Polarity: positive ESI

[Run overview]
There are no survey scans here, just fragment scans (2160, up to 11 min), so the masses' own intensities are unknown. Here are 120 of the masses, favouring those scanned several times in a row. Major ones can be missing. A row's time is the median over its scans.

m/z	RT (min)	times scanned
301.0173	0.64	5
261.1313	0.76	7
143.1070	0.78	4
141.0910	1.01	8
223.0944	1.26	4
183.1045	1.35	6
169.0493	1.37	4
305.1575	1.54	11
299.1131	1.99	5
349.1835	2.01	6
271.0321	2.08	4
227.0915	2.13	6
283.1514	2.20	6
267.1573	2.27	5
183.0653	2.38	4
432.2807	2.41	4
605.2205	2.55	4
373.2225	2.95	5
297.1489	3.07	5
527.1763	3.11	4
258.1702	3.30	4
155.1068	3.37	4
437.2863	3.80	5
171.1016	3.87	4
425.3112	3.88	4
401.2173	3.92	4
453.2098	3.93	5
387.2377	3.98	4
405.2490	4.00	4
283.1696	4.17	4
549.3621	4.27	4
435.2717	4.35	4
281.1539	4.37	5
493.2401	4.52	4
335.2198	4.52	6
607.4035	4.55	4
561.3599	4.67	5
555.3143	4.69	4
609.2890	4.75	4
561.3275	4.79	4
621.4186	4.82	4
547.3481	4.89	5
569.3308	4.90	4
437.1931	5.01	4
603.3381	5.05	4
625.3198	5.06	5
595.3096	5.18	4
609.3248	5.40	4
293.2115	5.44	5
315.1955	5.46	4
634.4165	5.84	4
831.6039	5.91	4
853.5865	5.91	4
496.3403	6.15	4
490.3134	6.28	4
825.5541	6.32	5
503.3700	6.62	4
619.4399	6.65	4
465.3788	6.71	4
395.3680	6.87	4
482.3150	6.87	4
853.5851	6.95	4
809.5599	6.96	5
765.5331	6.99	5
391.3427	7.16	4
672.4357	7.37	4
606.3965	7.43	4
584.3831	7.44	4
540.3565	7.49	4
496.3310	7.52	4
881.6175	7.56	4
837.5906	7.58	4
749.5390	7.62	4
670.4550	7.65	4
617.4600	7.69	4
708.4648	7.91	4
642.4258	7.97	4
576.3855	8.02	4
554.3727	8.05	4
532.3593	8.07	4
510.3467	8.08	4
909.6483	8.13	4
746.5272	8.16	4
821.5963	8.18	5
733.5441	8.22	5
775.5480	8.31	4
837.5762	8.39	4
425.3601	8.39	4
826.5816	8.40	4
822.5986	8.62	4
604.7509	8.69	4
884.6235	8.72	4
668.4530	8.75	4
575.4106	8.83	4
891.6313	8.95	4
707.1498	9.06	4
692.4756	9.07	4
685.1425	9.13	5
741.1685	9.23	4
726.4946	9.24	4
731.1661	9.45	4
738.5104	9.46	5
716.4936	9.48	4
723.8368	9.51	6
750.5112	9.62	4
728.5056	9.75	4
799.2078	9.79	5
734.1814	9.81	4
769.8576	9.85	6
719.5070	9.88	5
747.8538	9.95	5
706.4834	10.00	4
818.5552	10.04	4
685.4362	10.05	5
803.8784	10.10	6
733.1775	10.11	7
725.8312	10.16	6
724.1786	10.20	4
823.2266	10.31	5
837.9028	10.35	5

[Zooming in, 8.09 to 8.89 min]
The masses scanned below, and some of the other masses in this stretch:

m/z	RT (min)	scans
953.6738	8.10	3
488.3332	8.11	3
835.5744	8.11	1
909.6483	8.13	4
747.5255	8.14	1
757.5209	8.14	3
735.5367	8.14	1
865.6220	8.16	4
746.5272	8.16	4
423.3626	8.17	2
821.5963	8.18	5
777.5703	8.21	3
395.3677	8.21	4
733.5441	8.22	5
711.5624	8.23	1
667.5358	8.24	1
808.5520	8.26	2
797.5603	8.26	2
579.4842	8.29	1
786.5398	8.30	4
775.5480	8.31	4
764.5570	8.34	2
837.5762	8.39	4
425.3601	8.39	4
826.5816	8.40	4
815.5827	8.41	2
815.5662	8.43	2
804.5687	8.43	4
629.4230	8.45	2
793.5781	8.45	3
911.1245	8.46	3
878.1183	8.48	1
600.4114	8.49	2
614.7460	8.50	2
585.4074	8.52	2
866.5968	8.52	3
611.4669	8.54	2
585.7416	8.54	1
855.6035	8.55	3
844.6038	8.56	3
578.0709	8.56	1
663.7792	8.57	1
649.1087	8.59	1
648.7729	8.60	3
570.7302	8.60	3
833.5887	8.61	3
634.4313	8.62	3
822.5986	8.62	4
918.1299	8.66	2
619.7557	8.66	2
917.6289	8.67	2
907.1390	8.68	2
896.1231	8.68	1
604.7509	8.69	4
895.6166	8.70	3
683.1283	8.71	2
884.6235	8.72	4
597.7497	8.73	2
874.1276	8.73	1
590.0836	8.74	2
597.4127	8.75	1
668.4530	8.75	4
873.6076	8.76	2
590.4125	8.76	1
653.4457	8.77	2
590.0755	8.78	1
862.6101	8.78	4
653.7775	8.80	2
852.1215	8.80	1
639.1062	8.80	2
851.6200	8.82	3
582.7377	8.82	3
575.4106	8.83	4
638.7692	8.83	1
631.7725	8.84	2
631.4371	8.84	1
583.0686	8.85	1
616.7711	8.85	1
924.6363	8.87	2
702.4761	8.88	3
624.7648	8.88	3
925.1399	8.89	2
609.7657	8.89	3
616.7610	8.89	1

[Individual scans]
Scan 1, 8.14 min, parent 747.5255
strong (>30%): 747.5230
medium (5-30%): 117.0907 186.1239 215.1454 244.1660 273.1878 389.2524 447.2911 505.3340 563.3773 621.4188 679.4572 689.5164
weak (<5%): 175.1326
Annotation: Fragments with one fitting formula: 117.0907 C6H13O2+. Formula: undetermined. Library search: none.

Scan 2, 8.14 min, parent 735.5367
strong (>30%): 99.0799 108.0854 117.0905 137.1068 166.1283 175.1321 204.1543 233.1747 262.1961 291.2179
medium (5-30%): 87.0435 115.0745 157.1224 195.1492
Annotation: Fragments with one fitting formula: 157.1224 C9H17O2+, 137.1068 C8H13N2+, 87.0435 C4H7O2+. Formula: undetermined. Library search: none.

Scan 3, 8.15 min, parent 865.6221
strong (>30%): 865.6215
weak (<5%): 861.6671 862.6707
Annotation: Best ion formula, uncertain: C44H90NaO14+. This ion alone may not settle the call.

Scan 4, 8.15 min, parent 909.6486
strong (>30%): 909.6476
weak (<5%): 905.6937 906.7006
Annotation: Best ion formula, uncertain: C46H94NaO15+. This ion alone may not settle the call.

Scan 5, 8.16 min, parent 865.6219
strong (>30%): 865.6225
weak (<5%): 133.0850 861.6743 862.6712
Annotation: Best ion formula, uncertain: C44H90NaO14+. This ion alone may not settle the call.

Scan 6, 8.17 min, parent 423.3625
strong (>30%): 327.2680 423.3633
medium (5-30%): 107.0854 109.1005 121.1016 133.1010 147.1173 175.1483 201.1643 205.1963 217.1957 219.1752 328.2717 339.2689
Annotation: C30H47O+; most likely C30H46O as [M+H]+. No structure assigned. (p = 0.84).
Fragment ions:
- 423.3633 precursor
- 339.2689 C24H35O+ (loss of C6H12)
- 327.2680 C23H35O+ (loss of C7H12)
- 201.1643 C15H21+
- 175.1483 C13H19+
- 147.1173 C11H15+
- 133.1010 C10H13+
- 121.1016 C9H13+
- 109.1005 C8H13+
- 107.0854 C8H11+

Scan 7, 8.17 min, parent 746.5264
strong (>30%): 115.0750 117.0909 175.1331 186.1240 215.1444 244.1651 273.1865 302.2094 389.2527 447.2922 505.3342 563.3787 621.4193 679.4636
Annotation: Fragments with one fitting formula: 117.0909 C6H13O2+, 115.0750 C6H11O2+. Formula: undetermined. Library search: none.

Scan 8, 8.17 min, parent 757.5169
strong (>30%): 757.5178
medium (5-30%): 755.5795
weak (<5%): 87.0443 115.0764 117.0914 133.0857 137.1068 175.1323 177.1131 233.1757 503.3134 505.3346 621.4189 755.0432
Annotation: Fragments with one fitting formula: 137.1068 C8H13N2+, 133.0857 C6H13O3+, 117.0914 C6H13O2+, 87.0443 C4H7O2+. Possible markers: 133.0857 (polyethylene glycol unit). Formula: undetermined. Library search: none.

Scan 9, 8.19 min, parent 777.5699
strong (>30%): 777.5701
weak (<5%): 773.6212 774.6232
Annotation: Best ion formula, uncertain: C40H82NaO12+. This ion alone may not settle the call.

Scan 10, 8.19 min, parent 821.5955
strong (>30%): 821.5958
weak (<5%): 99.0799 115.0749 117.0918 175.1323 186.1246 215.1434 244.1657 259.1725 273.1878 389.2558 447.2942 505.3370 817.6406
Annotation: Best ion formula, uncertain: C42H86NaO13+. This ion alone may not settle the call. (p = 0.80).
Fragment ions:
- 821.5958 precursor
- 215.1434 C15H19O+
- 175.1323 C9H19O3+
- 115.0749 C6H11O2+
- 99.0799 C6H11O+

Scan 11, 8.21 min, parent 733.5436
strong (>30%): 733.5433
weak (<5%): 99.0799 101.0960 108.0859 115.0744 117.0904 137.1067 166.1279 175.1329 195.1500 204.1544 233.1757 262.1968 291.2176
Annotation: Best ion formula, uncertain: C38H78NaO11+. This ion alone may not settle the call.

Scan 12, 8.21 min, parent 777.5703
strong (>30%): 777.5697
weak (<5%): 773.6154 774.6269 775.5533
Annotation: The ion is C40H82NaO12+. This ion alone may not settle the call.

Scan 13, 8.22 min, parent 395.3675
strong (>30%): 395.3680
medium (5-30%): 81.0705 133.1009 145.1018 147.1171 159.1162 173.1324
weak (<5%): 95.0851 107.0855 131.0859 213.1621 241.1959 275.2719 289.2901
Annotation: Best ion formula, uncertain: C29H47+. (p = 0.88). Likely class: Steroids and steroid derivatives.
Fragment ions:
- 395.3680 precursor
- 275.2719 C20H35+
- 173.1324 C13H17+
- 159.1162 C12H15+
- 147.1171 C11H15+
- 145.1018 C11H13+
- 133.1009 C10H13+
- 131.0859 C10H11+
- 107.0855 C8H11+
- 95.0851 C7H11+
- 81.0705 C6H9+
Possible structures (probability):
- Ikshusterol, CCC(CCC(C)C1CCC2C3C(O)C=C4CC(O)CCC4(C)C3CCC12C)C(C)C as [M+H-2H2O]+ (19%)
- Stigmast-4-ene-3,6-diol, CCC(CCC(C)C1CCC2C3CC(O)C4=CC(O)CCC4(C)C3CCC12C)C(C)C as [M+H-2H2O]+ (4%)
- CCC(CCC(C)C1CCC2C3C=CC4=CC=CCC4(C)C3CCC12C)C(C)C as [M+H]+ (4%)
- other (73%)

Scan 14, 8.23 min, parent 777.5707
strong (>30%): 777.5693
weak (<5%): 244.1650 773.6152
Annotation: Best ion formula, uncertain: C40H82NaO12+. This ion alone may not settle the call.

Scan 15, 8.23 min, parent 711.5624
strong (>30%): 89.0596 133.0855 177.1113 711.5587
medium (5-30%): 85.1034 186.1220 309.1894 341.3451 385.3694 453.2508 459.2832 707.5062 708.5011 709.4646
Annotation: C38H79O11+; most likely C38H78O11 as [M+H]+. No structure assigned.

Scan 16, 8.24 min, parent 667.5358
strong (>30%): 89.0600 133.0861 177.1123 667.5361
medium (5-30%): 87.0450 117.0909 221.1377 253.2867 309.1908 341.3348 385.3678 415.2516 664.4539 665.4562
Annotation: C36H75O10+; most likely C36H74O10 as [M+H]+. No structure assigned. (p = 0.79).
Fragment ions:
- 667.5361 precursor
- 415.2516 C18H39O10+
- 385.3678 C24H49O3+
- 309.1908 C14H29O7+
- 117.0909 C6H13O2+
Possible structures for C36H74O10 [M+H]+ (probability):
- CCCCCCCCCCCCCCCCCCOCCOCCOCCOCCOCCOCCOCCOCCOCCO (40%)
- other (60%)

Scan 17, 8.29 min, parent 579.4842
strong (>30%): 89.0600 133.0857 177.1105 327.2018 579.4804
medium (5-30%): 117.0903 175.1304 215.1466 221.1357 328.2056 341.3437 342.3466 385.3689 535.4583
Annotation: C32H67O8+; most likely C32H66O8 as [M+H]+. No structure assigned. (p = 0.92). Likely class: Organooxygen compounds.
Fragment ions:
- 579.4804 precursor
- 535.4583 C30H63O7+ (loss of C2H4O)
- 327.2018 C14H31O8+
- 117.0903 C6H13O2+
Possible structures for C32H66O8 [M+H]+ (probability):
- CCCCCCCCCCCCCCCCCCOCCOCCOCCOCCOCCOCCOCCO (40%)
- other (60%)

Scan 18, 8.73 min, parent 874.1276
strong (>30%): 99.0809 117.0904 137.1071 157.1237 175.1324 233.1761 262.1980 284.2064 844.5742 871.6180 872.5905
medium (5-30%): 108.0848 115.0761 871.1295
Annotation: [M+Na]+ of C25H40N7O18P3S; a weak lead is Acetoacetyl-CoA, CC(=O)CC(=O)SCCNC(=O)CCNC(=O)C(O)C(C)(C)COP(=O)(O)OP(=O)(O)OCC1OC(n2cnc3c(N)ncnc32)C(O)C1OP(=O)(O)O or something close to it. This scan alone may not settle the call. (p = 0.52).
Fragment ions:
- 262.1980 C9H24N7O2+
- 233.1761 C13H21N4+
- 175.1324 C9H19O3+
- 137.1071 C8H13N2+
- 117.0904 C6H13O2+
- 115.0761 C6H11O2+
- 99.0809 C6H11O+
Possible structures for C25H40N7O18P3S [M+Na]+ (probability):
- Acetoacetyl-CoA, CC(=O)CC(=O)SCCNC(=O)CCNC(=O)C(O)C(C)(C)COP(=O)(O)OP(=O)(O)OCC1OC(n2cnc3c(N)ncnc32)C(O)C1OP(=O)(O)O (27%)
- other (73%)

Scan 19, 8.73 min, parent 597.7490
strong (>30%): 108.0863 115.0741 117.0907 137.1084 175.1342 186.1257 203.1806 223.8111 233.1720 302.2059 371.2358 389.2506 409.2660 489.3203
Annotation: Fragments with one fitting formula: 117.0907 C6H13O2+. Formula: undetermined. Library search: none.

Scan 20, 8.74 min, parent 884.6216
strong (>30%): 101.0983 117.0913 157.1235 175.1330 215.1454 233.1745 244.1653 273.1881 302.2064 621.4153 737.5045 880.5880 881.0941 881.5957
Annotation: Fragments with one fitting formula: 117.0913 C6H13O2+. Formula: undetermined. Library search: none.

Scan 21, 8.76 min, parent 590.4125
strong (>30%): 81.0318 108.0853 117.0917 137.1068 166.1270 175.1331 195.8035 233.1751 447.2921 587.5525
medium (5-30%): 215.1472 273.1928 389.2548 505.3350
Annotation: Fragments with one fitting formula: 137.1068 C8H13N2+. Formula: undetermined. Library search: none.

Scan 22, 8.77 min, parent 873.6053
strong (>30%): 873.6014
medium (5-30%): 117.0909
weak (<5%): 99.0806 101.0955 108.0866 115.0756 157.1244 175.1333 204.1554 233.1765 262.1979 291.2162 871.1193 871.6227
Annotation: Fragments with one fitting formula: 117.0909 C6H13O2+, 115.0756 C6H11O2+, 99.0806 C6H11O+. Formula: undetermined. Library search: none.

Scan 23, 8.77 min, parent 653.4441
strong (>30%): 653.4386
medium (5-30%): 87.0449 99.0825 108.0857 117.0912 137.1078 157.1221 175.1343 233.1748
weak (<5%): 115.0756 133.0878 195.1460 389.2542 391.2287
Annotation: Fragments with one fitting formula: 157.1221 C9H17O2+, 137.1078 C8H13N2+, 117.0912 C6H13O2+, 115.0756 C6H11O2+. Formula: undetermined. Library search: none.

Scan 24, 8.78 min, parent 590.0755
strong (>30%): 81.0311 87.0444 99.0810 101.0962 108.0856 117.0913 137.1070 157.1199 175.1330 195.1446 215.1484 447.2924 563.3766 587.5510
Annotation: Fragments with one fitting formula: 137.1070 C8H13N2+, 117.0913 C6H13O2+, 101.0962 C6H13O+, 87.0444 C4H7O2+. Formula: undetermined. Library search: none.

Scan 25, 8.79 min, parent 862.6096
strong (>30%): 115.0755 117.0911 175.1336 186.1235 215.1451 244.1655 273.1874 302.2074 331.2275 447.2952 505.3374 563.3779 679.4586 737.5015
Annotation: Fragments with one fitting formula: 117.0911 C6H13O2+, 115.0755 C6H11O2+. Formula: undetermined. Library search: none.

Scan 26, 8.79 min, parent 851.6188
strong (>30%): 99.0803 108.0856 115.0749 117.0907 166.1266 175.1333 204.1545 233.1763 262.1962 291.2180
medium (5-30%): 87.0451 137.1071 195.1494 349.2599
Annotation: Fragments with one fitting formula: 137.1071 C8H13N2+, 117.0907 C6H13O2+, 99.0803 C6H11O+. Formula: undetermined. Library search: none.

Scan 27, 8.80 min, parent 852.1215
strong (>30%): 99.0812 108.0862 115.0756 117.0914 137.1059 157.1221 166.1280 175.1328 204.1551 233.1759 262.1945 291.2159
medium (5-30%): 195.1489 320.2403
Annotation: Fragments with one fitting formula: 157.1221 C9H17O2+, 117.0914 C6H13O2+, 115.0756 C6H11O2+. Formula: undetermined. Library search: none.

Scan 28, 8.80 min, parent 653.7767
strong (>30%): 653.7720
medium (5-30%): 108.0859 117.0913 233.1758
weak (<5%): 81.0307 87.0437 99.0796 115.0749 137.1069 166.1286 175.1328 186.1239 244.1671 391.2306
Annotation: Fragments with one fitting formula: 137.1069 C8H13N2+, 117.0913 C6H13O2+, 87.0437 C4H7O2+. Formula: undetermined. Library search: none.

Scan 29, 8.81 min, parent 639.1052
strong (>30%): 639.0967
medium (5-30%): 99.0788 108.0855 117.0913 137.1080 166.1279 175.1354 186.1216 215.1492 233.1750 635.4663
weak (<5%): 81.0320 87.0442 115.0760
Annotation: Fragments with one fitting formula: 117.0913 C6H13O2+, 87.0442 C4H7O2+. Formula: undetermined. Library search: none.

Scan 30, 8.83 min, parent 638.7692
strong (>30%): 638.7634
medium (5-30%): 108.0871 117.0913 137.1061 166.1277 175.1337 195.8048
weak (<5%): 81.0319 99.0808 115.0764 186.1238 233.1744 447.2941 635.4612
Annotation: Fragments with one fitting formula: 117.0913 C6H13O2+, 99.0808 C6H11O+. Formula: undetermined. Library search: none.

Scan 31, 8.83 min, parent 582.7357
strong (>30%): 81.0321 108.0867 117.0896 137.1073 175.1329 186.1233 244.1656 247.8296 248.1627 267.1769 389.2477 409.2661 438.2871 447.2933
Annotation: Fragments with one fitting formula: 137.1073 C8H13N2+. Formula: undetermined. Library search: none.

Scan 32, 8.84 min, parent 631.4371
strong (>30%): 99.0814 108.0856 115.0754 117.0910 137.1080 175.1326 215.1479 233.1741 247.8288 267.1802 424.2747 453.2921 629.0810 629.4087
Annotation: Fragments with one fitting formula: 117.0910 C6H13O2+, 115.0754 C6H11O2+. Formula: undetermined. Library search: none.

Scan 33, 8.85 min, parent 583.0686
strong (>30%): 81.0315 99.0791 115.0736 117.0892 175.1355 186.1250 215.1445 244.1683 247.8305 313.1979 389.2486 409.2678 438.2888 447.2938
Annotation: Formula: undetermined. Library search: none.

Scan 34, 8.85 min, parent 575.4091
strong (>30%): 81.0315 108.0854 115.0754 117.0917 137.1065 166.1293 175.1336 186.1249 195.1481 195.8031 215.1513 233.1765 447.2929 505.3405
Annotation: Fragments with one fitting formula: 137.1065 C8H13N2+, 115.0754 C6H11O2+. Formula: undetermined. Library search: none.

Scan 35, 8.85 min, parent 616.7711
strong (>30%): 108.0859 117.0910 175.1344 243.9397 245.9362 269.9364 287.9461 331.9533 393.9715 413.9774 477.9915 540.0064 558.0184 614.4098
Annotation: Fragments with one fitting formula: 117.0910 C6H13O2+. Formula: undetermined. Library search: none.

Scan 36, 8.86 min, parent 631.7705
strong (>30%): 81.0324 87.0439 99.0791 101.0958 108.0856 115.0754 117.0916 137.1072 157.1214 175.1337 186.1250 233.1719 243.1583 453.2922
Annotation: Fragments with one fitting formula: 137.1072 C8H13N2+, 115.0754 C6H11O2+, 101.0958 C6H13O+, 87.0439 C4H7O2+. Formula: undetermined. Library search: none.

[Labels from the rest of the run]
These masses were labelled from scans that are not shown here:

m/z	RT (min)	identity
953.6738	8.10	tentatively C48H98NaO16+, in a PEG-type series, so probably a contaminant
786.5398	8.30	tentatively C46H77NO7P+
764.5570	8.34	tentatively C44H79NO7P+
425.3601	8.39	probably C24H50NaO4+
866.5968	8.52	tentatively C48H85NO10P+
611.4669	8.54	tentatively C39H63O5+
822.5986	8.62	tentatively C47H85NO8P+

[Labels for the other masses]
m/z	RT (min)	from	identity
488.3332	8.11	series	probably an ethoxylated polymer, in a series with steps of C2H4O
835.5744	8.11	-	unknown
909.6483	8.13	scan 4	tentatively C46H94NaO15+, in a PEG-type series, so probably a contaminant
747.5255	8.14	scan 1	unknown
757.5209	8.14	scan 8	unknown
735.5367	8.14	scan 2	unknown
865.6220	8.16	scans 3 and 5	tentatively C44H90NaO14+, in a PEG-type series, so probably a contaminant
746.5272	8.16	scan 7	unknown
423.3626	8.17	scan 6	probably C30H46O [M+H]+
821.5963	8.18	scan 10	tentatively C42H86NaO13+, in a PEG-type series, so probably a contaminant
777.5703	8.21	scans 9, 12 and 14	tentatively C40H82NaO12+, in a PEG-type series, so probably a contaminant
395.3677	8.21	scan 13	tentatively C29H47+
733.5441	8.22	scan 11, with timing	probably [M+Na]+ of the molecule that gives 711.5624 (C38H78O11)
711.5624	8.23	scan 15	probably C38H78O11 [M+H]+
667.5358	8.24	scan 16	probably C36H74O10 [M+H]+
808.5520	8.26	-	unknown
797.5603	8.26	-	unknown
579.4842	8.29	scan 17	probably C32H66O8 [M+H]+
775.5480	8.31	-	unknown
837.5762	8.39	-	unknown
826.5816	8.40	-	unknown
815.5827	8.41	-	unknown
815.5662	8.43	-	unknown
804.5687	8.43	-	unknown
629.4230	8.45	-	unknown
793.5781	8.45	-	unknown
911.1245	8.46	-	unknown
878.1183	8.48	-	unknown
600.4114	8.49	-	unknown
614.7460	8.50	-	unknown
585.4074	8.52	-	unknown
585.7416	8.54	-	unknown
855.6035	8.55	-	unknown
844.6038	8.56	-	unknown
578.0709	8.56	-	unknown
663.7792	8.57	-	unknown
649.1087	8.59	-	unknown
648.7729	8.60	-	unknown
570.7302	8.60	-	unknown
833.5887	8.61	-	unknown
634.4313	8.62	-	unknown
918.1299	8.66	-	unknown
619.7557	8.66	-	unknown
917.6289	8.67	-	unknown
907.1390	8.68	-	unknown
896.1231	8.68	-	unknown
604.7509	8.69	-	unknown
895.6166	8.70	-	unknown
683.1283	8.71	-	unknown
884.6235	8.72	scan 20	unknown
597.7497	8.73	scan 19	unknown
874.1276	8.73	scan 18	tentatively Acetoacetyl-CoA or an isomer, C25H40N7O18P3S [M+Na]+
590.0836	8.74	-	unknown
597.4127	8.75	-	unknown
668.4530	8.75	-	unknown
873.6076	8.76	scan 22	unknown
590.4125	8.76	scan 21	unknown
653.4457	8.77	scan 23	unknown
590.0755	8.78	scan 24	unknown
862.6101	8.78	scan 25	unknown
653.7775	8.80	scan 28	unknown
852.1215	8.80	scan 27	unknown
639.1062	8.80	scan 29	unknown
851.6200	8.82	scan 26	unknown
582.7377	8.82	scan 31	unknown
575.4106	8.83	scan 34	unknown
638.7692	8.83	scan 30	unknown
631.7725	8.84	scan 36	unknown
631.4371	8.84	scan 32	unknown
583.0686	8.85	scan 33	unknown
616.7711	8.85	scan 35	unknown
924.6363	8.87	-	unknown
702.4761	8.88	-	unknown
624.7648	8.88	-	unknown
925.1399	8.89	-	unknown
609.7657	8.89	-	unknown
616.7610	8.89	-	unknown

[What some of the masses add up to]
- At 8.23 min, 2 masses probably come from one molecule, C38H78O11: 711.5624 [M+H]+ and 733.5441 [M+Na]+.